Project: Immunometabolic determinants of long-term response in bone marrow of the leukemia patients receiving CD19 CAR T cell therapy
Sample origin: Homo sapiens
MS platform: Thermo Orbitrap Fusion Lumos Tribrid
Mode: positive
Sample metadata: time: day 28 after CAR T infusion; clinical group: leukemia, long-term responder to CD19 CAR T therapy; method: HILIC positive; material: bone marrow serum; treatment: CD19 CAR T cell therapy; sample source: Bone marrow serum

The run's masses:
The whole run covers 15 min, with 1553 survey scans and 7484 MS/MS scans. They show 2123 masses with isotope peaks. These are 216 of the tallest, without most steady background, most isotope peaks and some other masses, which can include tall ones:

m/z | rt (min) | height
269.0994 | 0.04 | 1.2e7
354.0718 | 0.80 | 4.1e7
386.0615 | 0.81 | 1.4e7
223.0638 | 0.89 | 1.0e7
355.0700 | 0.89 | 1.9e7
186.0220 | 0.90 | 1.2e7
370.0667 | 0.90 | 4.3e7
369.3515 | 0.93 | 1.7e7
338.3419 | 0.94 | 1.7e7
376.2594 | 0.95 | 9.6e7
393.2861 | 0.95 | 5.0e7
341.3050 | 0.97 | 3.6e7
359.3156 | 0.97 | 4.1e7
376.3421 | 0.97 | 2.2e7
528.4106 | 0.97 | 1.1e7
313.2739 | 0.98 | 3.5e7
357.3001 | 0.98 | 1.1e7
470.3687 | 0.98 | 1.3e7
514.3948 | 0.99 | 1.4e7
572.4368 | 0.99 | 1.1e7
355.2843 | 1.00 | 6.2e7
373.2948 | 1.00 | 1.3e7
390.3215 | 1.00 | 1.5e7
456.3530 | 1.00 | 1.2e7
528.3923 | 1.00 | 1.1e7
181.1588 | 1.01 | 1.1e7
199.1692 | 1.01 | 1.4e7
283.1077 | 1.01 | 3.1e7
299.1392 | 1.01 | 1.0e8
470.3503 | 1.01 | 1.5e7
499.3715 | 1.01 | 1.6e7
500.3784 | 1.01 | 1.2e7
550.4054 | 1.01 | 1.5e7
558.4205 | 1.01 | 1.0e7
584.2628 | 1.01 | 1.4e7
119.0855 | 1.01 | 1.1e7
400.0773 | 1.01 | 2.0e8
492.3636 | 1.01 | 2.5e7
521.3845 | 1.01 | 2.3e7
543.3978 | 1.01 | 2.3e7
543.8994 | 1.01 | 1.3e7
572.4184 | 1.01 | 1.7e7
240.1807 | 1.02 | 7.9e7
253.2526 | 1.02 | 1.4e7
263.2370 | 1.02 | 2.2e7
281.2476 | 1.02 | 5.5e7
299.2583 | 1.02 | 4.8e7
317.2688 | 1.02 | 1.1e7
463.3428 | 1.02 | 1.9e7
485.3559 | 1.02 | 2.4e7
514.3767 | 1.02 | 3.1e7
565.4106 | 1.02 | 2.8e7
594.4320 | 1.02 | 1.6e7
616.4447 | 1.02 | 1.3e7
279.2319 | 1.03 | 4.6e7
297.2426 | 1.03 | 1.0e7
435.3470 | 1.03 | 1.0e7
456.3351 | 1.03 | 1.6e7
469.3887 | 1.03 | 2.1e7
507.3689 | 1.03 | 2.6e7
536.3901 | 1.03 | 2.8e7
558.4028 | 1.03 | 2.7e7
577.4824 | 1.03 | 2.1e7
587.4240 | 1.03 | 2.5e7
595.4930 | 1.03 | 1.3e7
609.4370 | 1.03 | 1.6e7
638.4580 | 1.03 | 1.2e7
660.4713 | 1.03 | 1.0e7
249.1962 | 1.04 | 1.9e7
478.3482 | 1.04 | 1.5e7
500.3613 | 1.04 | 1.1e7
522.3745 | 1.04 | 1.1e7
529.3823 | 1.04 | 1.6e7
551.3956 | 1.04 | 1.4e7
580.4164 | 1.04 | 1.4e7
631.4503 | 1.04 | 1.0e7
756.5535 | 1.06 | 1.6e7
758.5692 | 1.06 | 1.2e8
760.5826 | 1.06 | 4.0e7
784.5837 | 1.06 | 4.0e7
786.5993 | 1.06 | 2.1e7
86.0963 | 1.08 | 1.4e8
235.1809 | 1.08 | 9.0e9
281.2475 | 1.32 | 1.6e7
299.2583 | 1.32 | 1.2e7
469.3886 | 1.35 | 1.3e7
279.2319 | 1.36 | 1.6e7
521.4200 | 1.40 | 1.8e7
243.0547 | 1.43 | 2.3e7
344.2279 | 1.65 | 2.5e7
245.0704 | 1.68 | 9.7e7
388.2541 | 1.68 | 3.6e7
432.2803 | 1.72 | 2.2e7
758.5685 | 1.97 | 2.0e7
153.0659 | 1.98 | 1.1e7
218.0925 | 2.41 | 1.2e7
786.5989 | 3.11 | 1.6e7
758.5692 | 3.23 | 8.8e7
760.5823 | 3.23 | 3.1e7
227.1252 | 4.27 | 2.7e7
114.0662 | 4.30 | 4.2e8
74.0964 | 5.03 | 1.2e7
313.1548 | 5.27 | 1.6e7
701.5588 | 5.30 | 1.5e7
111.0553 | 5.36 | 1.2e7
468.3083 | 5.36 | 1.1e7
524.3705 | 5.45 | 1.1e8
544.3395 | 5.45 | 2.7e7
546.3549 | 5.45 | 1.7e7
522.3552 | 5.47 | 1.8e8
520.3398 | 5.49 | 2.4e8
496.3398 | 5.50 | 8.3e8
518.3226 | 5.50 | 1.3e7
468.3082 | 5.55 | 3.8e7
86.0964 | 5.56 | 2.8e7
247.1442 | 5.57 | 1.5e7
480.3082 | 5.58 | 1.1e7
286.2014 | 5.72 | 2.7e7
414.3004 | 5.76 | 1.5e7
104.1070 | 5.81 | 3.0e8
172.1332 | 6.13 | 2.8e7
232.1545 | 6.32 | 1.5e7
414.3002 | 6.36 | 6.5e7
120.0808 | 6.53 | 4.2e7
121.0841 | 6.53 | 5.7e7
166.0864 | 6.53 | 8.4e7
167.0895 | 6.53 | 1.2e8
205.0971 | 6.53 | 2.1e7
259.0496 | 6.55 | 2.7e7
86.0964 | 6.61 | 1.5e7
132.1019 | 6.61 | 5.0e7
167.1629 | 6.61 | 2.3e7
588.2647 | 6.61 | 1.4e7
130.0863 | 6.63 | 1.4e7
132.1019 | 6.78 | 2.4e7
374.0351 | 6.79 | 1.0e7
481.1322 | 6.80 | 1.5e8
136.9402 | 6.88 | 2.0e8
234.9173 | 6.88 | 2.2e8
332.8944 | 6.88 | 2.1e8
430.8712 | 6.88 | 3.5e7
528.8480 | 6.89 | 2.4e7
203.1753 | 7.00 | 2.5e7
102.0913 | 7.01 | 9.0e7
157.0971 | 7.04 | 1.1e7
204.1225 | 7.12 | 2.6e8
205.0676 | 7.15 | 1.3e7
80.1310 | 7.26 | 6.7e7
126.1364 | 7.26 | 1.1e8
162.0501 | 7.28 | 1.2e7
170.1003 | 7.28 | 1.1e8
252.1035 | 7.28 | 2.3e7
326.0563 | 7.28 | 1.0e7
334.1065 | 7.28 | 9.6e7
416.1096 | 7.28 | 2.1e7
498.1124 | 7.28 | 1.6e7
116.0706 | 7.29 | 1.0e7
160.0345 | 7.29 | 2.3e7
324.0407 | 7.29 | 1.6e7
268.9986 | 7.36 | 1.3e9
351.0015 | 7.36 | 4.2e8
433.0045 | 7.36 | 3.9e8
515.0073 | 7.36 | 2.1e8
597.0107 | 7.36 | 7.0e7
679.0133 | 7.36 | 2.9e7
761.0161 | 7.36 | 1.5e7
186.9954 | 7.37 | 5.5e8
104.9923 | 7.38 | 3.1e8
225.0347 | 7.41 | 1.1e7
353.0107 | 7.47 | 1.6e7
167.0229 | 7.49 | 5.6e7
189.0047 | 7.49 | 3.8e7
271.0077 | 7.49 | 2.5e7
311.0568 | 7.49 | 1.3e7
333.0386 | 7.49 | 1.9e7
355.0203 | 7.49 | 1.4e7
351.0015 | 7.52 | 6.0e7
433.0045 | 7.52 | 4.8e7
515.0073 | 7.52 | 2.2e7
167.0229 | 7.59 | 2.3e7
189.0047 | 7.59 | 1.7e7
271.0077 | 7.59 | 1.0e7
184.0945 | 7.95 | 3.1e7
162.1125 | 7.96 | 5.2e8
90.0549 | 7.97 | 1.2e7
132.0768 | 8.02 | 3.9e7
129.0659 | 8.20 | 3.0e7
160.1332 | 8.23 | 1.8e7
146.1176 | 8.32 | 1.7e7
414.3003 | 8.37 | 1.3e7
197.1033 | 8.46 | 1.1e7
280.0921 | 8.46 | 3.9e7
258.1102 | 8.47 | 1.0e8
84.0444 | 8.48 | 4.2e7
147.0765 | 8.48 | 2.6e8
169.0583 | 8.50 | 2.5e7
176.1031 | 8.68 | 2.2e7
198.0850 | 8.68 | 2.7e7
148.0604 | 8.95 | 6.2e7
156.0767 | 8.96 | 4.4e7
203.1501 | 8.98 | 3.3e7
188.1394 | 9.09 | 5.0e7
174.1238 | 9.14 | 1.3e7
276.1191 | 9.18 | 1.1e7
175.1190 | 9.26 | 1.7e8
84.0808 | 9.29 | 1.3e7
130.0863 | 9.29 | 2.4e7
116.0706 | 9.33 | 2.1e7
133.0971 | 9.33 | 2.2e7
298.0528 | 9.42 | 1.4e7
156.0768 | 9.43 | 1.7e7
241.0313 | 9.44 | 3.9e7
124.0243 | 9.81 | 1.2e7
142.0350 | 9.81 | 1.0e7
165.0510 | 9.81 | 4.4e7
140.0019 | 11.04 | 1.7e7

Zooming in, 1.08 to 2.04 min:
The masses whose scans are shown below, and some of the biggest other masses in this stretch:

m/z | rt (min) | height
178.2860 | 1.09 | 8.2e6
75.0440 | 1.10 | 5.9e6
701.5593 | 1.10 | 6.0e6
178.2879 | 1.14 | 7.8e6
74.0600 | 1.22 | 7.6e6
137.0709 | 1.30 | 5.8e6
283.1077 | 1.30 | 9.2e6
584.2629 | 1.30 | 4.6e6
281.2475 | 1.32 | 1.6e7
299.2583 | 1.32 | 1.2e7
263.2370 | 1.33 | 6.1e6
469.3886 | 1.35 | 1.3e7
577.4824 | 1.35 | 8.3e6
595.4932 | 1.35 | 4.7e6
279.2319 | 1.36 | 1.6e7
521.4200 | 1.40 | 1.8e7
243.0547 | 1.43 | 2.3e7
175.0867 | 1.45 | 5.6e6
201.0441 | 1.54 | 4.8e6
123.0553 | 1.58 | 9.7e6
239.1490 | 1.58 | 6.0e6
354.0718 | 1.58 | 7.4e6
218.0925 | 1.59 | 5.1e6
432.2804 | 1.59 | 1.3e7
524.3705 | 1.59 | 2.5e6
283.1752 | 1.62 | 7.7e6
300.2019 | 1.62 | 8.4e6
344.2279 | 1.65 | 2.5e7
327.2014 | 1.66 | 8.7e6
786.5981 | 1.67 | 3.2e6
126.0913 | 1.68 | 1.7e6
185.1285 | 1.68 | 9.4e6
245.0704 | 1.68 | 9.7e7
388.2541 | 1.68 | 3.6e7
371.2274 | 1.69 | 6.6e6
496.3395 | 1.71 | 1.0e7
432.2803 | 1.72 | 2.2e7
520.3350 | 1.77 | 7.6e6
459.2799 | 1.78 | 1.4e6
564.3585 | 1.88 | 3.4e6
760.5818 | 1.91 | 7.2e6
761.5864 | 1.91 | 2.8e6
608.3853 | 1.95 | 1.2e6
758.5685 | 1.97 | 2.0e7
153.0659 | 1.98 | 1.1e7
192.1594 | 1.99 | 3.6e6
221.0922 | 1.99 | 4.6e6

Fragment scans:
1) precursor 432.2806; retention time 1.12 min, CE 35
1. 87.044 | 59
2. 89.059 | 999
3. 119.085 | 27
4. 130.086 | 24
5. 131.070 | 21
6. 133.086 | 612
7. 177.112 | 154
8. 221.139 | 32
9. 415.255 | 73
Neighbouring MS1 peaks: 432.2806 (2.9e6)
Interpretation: Nonaethylene glycol, OCCOCCOCCOCCOCCOCCOCCOCCOCCO or a close isomer (C18H38O10, [M+NH4]+). (p = 0.94). Likely class: Organooxygen compounds.
Ranked candidates for C18H38O10 [M+NH4]+: Nonaethylene glycol, OCCOCCOCCOCCOCCOCCOCCOCCOCCO, p=0.44; not listed, p=0.56
Peak assignments: 87.044 = C4H7O2+; 89.059 = C4H9O2+; 133.086 = C6H13O3+; 177.112 = C8H17O4+

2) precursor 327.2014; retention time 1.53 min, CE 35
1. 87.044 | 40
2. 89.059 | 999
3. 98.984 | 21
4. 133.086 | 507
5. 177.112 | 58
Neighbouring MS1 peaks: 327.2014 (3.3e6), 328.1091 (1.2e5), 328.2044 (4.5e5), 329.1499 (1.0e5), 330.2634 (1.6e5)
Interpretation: [M+H]+ of C14H30O8, probably heptaethylene glycol, OCCOCCOCCOCCOCCOCCOCCO. (p = 0.76). Likely class: Organooxygen compounds.
Ranked candidates for C14H30O8 [M+H]+: heptaethylene glycol, OCCOCCOCCOCCOCCOCCOCCO, p=0.76; not listed, p=0.24
Peak assignments: 89.059 = C4H9O2+; 133.086 = C6H13O3+; 177.112 = C8H17O4+

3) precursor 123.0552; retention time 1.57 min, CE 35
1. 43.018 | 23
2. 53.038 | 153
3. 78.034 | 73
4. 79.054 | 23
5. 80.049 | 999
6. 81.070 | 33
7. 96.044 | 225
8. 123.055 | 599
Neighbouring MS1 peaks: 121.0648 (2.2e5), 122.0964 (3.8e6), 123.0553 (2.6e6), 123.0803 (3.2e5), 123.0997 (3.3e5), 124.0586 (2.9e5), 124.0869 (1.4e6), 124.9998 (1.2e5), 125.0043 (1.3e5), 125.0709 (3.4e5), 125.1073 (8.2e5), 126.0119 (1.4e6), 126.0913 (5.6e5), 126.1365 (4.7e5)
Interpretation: Neutral formula C6H6N2O ([M+H]+); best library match Nicotinamide, SMILES NC(=O)c1cccnc1. Compound class: Organoheterocyclic compounds > Pyridines and derivatives.
Peak assignments: 53.038 = C4H5+; 78.034 = C5H4N+; 80.049 = C5H6N+; 96.044 = C5H6NO+; 123.055 = C6H7N2O+ (precursor)

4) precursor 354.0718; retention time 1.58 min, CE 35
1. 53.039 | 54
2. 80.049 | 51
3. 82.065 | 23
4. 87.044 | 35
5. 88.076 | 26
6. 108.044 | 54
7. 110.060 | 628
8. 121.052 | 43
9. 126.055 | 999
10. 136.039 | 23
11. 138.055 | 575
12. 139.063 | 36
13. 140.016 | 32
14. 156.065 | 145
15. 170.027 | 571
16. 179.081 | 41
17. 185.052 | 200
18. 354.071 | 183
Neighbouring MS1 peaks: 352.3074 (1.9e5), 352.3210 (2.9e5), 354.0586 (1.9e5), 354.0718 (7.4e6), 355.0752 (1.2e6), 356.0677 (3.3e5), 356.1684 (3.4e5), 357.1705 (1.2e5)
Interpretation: 4'-O-Demethyl pantoprazole sulfide, COc1c(CSc2nc3ccc(OC(F)F)cc3[nH]2)[nH]ccc1=O or a close isomer (C15H13F2N3O3S, [M+H]+). (p = 0.92). Likely class: Benzimidazoles.
Ranked candidates for C15H13F2N3O3S [M+H]+: 4'-O-Demethyl pantoprazole sulfide, COc1c(CSc2nc3ccc(OC(F)F)cc3[nH]2)[nH]ccc1=O, p=0.35; not listed, p=0.65
Peak assignments: 53.039 = C4H5+; 185.052 = C8H7F2N2O+; 354.071 = C15H14F2N3O3S+ (precursor)

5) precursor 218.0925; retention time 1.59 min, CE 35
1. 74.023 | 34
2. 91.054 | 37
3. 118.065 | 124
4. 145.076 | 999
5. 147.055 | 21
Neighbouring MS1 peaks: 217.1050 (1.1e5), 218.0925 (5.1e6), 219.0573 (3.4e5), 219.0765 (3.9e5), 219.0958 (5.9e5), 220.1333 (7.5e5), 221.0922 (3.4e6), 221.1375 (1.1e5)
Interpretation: C11H12N3O2+; most likely C11H11N3O2 as [M+H]+. No structure assigned. (p = 0.84).
Peak assignments: 118.065 = C8H8N+; 145.076 = C9H9N2+

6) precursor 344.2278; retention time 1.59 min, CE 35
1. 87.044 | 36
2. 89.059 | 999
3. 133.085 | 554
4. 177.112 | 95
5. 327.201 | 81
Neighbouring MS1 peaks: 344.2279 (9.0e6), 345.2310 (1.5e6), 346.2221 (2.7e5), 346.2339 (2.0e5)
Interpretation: Elutes with scan 2, and together they fit one molecule, C14H30O8, as [M+H]+ there and [M+NH4]+ here. heptaethylene glycol, OCCOCCOCCOCCOCCOCCOCCO or a close isomer (C14H30O8, [M+NH4]+). (p = 0.98). Likely class: Organooxygen compounds.
Ranked candidates for C14H30O8 [M+NH4]+: heptaethylene glycol, OCCOCCOCCOCCOCCOCCOCCO, p=0.48; not listed, p=0.52
Peak assignments: 89.059 = C4H9O2+; 133.085 = C6H13O3+; 177.112 = C8H17O4+; 327.201 = C14H31O8+

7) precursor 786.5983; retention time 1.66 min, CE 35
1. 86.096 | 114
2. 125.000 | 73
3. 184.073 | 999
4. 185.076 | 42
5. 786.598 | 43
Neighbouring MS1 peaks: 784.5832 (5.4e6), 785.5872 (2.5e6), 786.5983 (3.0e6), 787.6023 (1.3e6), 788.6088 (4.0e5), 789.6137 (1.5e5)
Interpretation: phosphatidylcholine; PC 36:2; C44H84NO8P; [M+H]+.
Peak assignments: 86.096 = C5H12N+; 125.000 = C2H6O4P+; 184.073 = C5H15NO4P+; 786.598 = C44H85NO8P+ (precursor)

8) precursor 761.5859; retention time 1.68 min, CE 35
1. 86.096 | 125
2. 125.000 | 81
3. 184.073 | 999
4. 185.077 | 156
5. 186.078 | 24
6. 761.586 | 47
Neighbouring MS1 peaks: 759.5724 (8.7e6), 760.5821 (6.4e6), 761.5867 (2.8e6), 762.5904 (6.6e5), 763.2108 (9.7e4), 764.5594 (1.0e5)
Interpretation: Probably PC 34:1, C42H82NO8P, as [M+H]+. The selected precursor is its M+1 isotope peak. (p = 0.87)

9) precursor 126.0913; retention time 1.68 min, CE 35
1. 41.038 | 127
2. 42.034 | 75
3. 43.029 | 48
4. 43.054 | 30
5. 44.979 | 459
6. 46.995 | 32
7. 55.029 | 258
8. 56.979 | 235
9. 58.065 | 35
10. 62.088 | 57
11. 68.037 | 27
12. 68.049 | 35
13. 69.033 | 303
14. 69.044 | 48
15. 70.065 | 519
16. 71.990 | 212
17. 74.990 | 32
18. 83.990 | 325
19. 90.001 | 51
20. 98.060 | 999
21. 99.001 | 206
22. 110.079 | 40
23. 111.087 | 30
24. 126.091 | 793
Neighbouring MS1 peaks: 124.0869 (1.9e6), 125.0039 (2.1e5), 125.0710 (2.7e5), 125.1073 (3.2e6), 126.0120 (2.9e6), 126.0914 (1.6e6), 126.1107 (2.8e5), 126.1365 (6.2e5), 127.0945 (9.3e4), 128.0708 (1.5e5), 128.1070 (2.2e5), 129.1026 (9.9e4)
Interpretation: Composition C7H12NO+; not identified further. May be an in-source fragment. (p = 0.94).
Peak assignments: 41.038 = C3H5+; 42.034 = C2H4N+; 69.033 = C4H5O+; 70.065 = C4H8N+; 98.060 = C5H8NO+; 126.091 = C7H12NO+ (precursor)

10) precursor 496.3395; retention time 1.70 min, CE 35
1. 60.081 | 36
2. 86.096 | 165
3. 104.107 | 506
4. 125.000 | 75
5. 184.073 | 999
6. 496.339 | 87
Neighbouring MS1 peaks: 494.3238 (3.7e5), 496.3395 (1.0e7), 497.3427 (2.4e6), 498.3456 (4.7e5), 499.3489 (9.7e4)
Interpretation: LPC 16:0, C24H50NO7P, [M+H]+; lysophosphatidylcholine by its class-specific fragments.
Peak assignments: 86.096 = C5H12N+; 104.107 = C5H14NO+; 125.000 = C2H6O4P+; 184.073 = C5H15NO4P+; 496.339 = C24H51NO7P+ (precursor)

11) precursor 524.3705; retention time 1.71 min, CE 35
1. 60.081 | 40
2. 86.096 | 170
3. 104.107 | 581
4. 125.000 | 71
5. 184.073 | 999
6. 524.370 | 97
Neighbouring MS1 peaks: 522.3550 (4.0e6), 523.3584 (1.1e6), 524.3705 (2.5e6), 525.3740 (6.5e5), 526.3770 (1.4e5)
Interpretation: Fragments are those of a lysophosphatidylcholine. Mass fits LPC 18:0, C26H54NO7P, as [M+H]+.
Peak assignments: 86.096 = C5H12N+; 104.107 = C5H14NO+; 125.000 = C2H6O4P+; 184.073 = C5H15NO4P+; 524.370 = C26H55NO7P+ (precursor)

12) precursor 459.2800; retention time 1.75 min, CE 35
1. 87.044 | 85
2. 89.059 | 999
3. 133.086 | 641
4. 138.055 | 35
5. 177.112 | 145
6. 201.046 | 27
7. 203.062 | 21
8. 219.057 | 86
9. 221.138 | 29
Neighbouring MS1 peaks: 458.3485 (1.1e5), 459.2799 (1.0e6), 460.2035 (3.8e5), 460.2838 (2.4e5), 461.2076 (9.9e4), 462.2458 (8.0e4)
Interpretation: [M+H]+ of C20H42O11; probably decaethylene glycol, OCCOCCOCCOCCOCCOCCOCCOCCOCCOCCO or a near isomer. (p = 0.87). Likely class: Organooxygen compounds.
Ranked candidates for C20H42O11 [M+H]+: decaethylene glycol, OCCOCCOCCOCCOCCOCCOCCOCCOCCOCCO, p=0.45; not listed, p=0.55
Peak assignments: 87.044 = C4H7O2+; 89.059 = C4H9O2+; 133.086 = C6H13O3+; 177.112 = C8H17O4+

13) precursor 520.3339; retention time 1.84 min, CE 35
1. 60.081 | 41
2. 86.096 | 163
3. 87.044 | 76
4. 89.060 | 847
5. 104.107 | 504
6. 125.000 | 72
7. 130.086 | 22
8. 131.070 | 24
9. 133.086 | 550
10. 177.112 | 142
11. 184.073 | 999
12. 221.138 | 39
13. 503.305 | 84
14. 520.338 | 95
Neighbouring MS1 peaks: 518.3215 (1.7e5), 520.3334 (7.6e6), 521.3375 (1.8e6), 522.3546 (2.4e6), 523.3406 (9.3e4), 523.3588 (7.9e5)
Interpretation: Small ions: 133.086 C6H13O3+, 104.107 C5H14NO+, 89.060 C4H9O2+, 87.044 C4H7O2+, 86.096 C5H12N+. Possible markers: 133.086 (polyethylene glycol unit), 104.107 (choline), 89.060 (polyethylene glycol unit). Formula: undetermined. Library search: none.

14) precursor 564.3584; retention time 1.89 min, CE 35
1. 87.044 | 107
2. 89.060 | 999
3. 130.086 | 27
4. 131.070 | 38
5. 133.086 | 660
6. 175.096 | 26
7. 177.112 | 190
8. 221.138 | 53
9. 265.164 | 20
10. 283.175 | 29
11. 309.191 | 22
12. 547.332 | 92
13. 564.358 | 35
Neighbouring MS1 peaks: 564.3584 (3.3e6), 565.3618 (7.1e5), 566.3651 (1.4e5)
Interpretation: dodecaethylene glycol, C24H50O13, [M+NH4]+, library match (level 2). SMILES O(CCOCCOCCOCCOCCO)CCOCCOCCOCCOCCOCCOCCO. (Organic oxygen compounds > Organooxygen compounds).
Peak assignments: 87.044 = C4H7O2+; 89.060 = C4H9O2+; 131.070 = C6H11O3+; 133.086 = C6H13O3+; 175.096 = C8H15O4+; 177.112 = C8H17O4+; 221.138 = C10H21O5+; 265.164 = C12H25O6+; 309.191 = C14H29O7+; 547.332 = C24H51O13+; 564.358 = C24H54NO13+ (precursor)

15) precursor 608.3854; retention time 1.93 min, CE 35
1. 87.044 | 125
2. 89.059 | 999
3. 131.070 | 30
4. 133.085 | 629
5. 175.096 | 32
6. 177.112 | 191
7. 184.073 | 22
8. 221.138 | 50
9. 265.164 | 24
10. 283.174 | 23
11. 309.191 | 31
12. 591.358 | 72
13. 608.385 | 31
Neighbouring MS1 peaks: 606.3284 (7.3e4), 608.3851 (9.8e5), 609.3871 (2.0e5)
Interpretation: C26H54O14, [M+NH4]+: HO-PEG13-OH or an isomer (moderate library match). OCCOCCOCCOCCOCCOCCOCCOCCOCCOCCOCCOCCOCCO.
Peak assignments: 87.044 = C4H7O2+; 89.059 = C4H9O2+; 133.085 = C6H13O3+; 177.112 = C8H17O4+; 221.138 = C10H21O5+; 265.164 = C12H25O6+; 309.191 = C14H29O7+; 608.385 = C26H58NO14+ (precursor)

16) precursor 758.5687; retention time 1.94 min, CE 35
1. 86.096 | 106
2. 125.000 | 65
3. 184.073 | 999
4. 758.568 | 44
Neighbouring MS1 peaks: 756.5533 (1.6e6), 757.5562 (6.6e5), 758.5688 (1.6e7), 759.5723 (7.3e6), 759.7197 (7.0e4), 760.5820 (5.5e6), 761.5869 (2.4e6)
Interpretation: Lipid PC 34:2 (C42H80NO8P, [M+H]+); chains and positions are not fixed. (p = 0.97).
Peak assignments: 86.096 = C5H12N+; 125.000 = C2H6O4P+; 184.073 = C5H15NO4P+; 758.568 = C42H81NO8P+ (precursor)

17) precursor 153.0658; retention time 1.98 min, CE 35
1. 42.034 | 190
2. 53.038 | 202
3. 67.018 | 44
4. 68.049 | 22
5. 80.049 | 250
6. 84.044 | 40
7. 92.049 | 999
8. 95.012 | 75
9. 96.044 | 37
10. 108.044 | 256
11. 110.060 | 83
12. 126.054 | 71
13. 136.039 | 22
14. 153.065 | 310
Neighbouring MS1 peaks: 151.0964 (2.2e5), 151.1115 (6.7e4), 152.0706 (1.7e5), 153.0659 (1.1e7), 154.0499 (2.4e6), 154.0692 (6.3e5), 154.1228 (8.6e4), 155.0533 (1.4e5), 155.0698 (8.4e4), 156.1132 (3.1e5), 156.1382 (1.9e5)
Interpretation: C7H8N2O2, [M+H]+, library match (level 2). SMILES Cn1ccc(=O)c(C(=N)O)c1. Compound class: Organoheterocyclic compounds > Pyridines and derivatives.
Peak assignments: 42.034 = C2H4N+; 53.038 = C4H5+; 67.018 = C4H3O+; 68.049 = C4H6N+; 80.049 = C5H6N+; 84.044 = C4H6NO+; 92.049 = C6H6N+; 95.012 = C5H3O2+; 108.044 = C6H6NO+; 136.039 = C7H6NO2+; 153.065 = C7H9N2O2+ (precursor)

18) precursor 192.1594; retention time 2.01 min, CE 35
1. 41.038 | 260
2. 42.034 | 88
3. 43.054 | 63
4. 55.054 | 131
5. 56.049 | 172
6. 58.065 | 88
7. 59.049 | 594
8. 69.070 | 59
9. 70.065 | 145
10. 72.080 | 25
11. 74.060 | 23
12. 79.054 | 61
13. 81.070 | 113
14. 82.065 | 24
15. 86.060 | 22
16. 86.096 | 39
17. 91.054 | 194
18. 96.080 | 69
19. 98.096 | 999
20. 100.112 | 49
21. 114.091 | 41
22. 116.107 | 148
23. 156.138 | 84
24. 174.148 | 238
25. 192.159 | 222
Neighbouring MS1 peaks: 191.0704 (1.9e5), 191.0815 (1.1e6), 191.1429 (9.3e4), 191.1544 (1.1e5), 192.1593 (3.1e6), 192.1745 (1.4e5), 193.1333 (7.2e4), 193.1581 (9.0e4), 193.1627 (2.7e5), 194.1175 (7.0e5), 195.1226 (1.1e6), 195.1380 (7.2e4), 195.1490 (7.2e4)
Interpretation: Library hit: Triisopropanolamine; C9H21NO3; [M+H]+; CC(O)CN(CC(C)O)CC(C)O.
Peak assignments: 41.038 = C3H5+; 42.034 = C2H4N+; 43.054 = C3H7+; 55.054 = C4H7+; 56.049 = C3H6N+; 58.065 = C3H8N+; 59.049 = C3H7O+; 69.070 = C5H9+; 70.065 = C4H8N+; 79.054 = C6H7+; 81.070 = C6H9+; 82.065 = C5H8N+; 96.080 = C6H10N+; 98.096 = C6H12N+; 114.091 = C6H12NO+; 116.107 = C6H14NO+; 156.138 = C9H18NO+; 174.148 = C9H20NO2+; 192.159 = C9H22NO3+ (precursor)

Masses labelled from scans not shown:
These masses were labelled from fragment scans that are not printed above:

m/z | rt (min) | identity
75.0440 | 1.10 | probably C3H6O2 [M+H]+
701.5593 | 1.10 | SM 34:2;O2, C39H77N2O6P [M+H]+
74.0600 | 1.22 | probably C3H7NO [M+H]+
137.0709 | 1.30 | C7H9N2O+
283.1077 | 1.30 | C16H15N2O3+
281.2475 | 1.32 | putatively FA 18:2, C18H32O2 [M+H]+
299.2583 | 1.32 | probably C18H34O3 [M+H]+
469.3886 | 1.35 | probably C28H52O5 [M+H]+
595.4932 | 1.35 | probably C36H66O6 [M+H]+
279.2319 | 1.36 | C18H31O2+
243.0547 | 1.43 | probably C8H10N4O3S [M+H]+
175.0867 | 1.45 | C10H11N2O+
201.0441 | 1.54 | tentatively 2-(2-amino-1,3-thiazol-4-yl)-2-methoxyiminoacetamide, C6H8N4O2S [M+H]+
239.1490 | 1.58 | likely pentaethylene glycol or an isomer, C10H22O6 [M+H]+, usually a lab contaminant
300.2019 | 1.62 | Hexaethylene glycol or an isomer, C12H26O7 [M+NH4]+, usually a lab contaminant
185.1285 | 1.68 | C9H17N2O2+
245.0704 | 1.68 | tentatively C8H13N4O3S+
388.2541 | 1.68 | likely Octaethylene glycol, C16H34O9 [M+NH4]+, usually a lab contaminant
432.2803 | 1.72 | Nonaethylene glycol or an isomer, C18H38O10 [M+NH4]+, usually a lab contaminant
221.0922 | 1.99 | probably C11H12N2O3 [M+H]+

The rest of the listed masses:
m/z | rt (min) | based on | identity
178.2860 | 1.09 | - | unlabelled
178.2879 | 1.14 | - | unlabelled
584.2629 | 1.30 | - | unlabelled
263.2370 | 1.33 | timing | probably [M+H-H2O]+ of the molecule that gives 281.2475 (putatively FA 18:2)
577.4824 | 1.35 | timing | probably [M+H-H2O]+ of the molecule that gives 595.4932 (C36H66O6)
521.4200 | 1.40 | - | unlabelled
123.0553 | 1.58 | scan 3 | putatively Nicotinamide, C6H6N2O [M+H]+
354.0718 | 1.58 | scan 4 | 4'-O-Demethyl pantoprazole sulfide or an isomer, C15H13F2N3O3S [M+H]+
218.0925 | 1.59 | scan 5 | probably C11H11N3O2 [M+H]+
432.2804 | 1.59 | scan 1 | Nonaethylene glycol or an isomer, C18H38O10 [M+NH4]+, usually a lab contaminant
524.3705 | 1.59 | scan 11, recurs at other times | LPC 18:0, C26H54NO7P [M+H]+ (perhaps background, or a peak's tail)
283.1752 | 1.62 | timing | probably [M+H]+ of the molecule that gives 300.2019 (Hexaethylene glycol or an isomer), usually a lab contaminant
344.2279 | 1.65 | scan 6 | heptaethylene glycol or an isomer, C14H30O8 [M+NH4]+, usually a lab contaminant
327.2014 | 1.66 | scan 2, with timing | probably [M+H]+ of the molecule that gives 344.2279 (heptaethylene glycol or an isomer), usually a lab contaminant
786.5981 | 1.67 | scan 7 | PC 36:2, C44H84NO8P [M+H]+
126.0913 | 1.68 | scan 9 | C7H12NO+
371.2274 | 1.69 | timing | probably [M+H]+ of the molecule that gives 388.2541 (likely Octaethylene glycol), usually a lab contaminant
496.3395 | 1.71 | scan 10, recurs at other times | LPC 16:0, C24H50NO7P [M+H]+ (perhaps background, or a peak's tail)
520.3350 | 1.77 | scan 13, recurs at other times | unlabelled (perhaps background, or a peak's tail)
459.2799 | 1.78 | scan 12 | likely decaethylene glycol or an isomer, C20H42O11 [M+H]+, usually a lab contaminant
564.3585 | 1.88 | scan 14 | putatively dodecaethylene glycol, C24H50O13 [M+NH4]+, usually a lab contaminant
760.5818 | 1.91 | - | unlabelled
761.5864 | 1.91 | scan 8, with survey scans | probably an isotope peak of 760.5818
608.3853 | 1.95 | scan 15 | tentatively HO-PEG13-OH or an isomer, C26H54O14 [M+NH4]+, usually a lab contaminant
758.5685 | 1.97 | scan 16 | PC 34:2, C42H80NO8P [M+H]+
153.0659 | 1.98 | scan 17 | putatively Cn1ccc(=O)c(C(=N)O)c1, C7H8N2O2 [M+H]+
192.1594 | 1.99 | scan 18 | putatively Triisopropanolamine, C9H21NO3 [M+H]+, usually a lab contaminant

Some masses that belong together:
- At 1.32 min, 2 masses probably come from one molecule, putatively FA 18:2 (C18H32O2): 281.2475 [M+H]+ and 263.2370 [M+H-H2O]+.
- At 1.35 min, 2 masses probably come from one molecule, C36H66O6: 595.4932 [M+H]+ and 577.4824 [M+H-H2O]+.
- At 1.62 min, 2 masses probably come from one molecule, Hexaethylene glycol or an isomer (C12H26O7), usually a lab contaminant: 300.2019 [M+NH4]+ and 283.1752 [M+H]+.
- At 1.65 min, 2 masses probably come from one molecule, heptaethylene glycol or an isomer (C14H30O8), usually a lab contaminant: 344.2279 [M+NH4]+ and 327.2014 [M+H]+.
- At 1.68 min, 2 masses probably come from one molecule, likely Octaethylene glycol (C16H34O9), usually a lab contaminant: 388.2541 [M+NH4]+ and 371.2274 [M+H]+.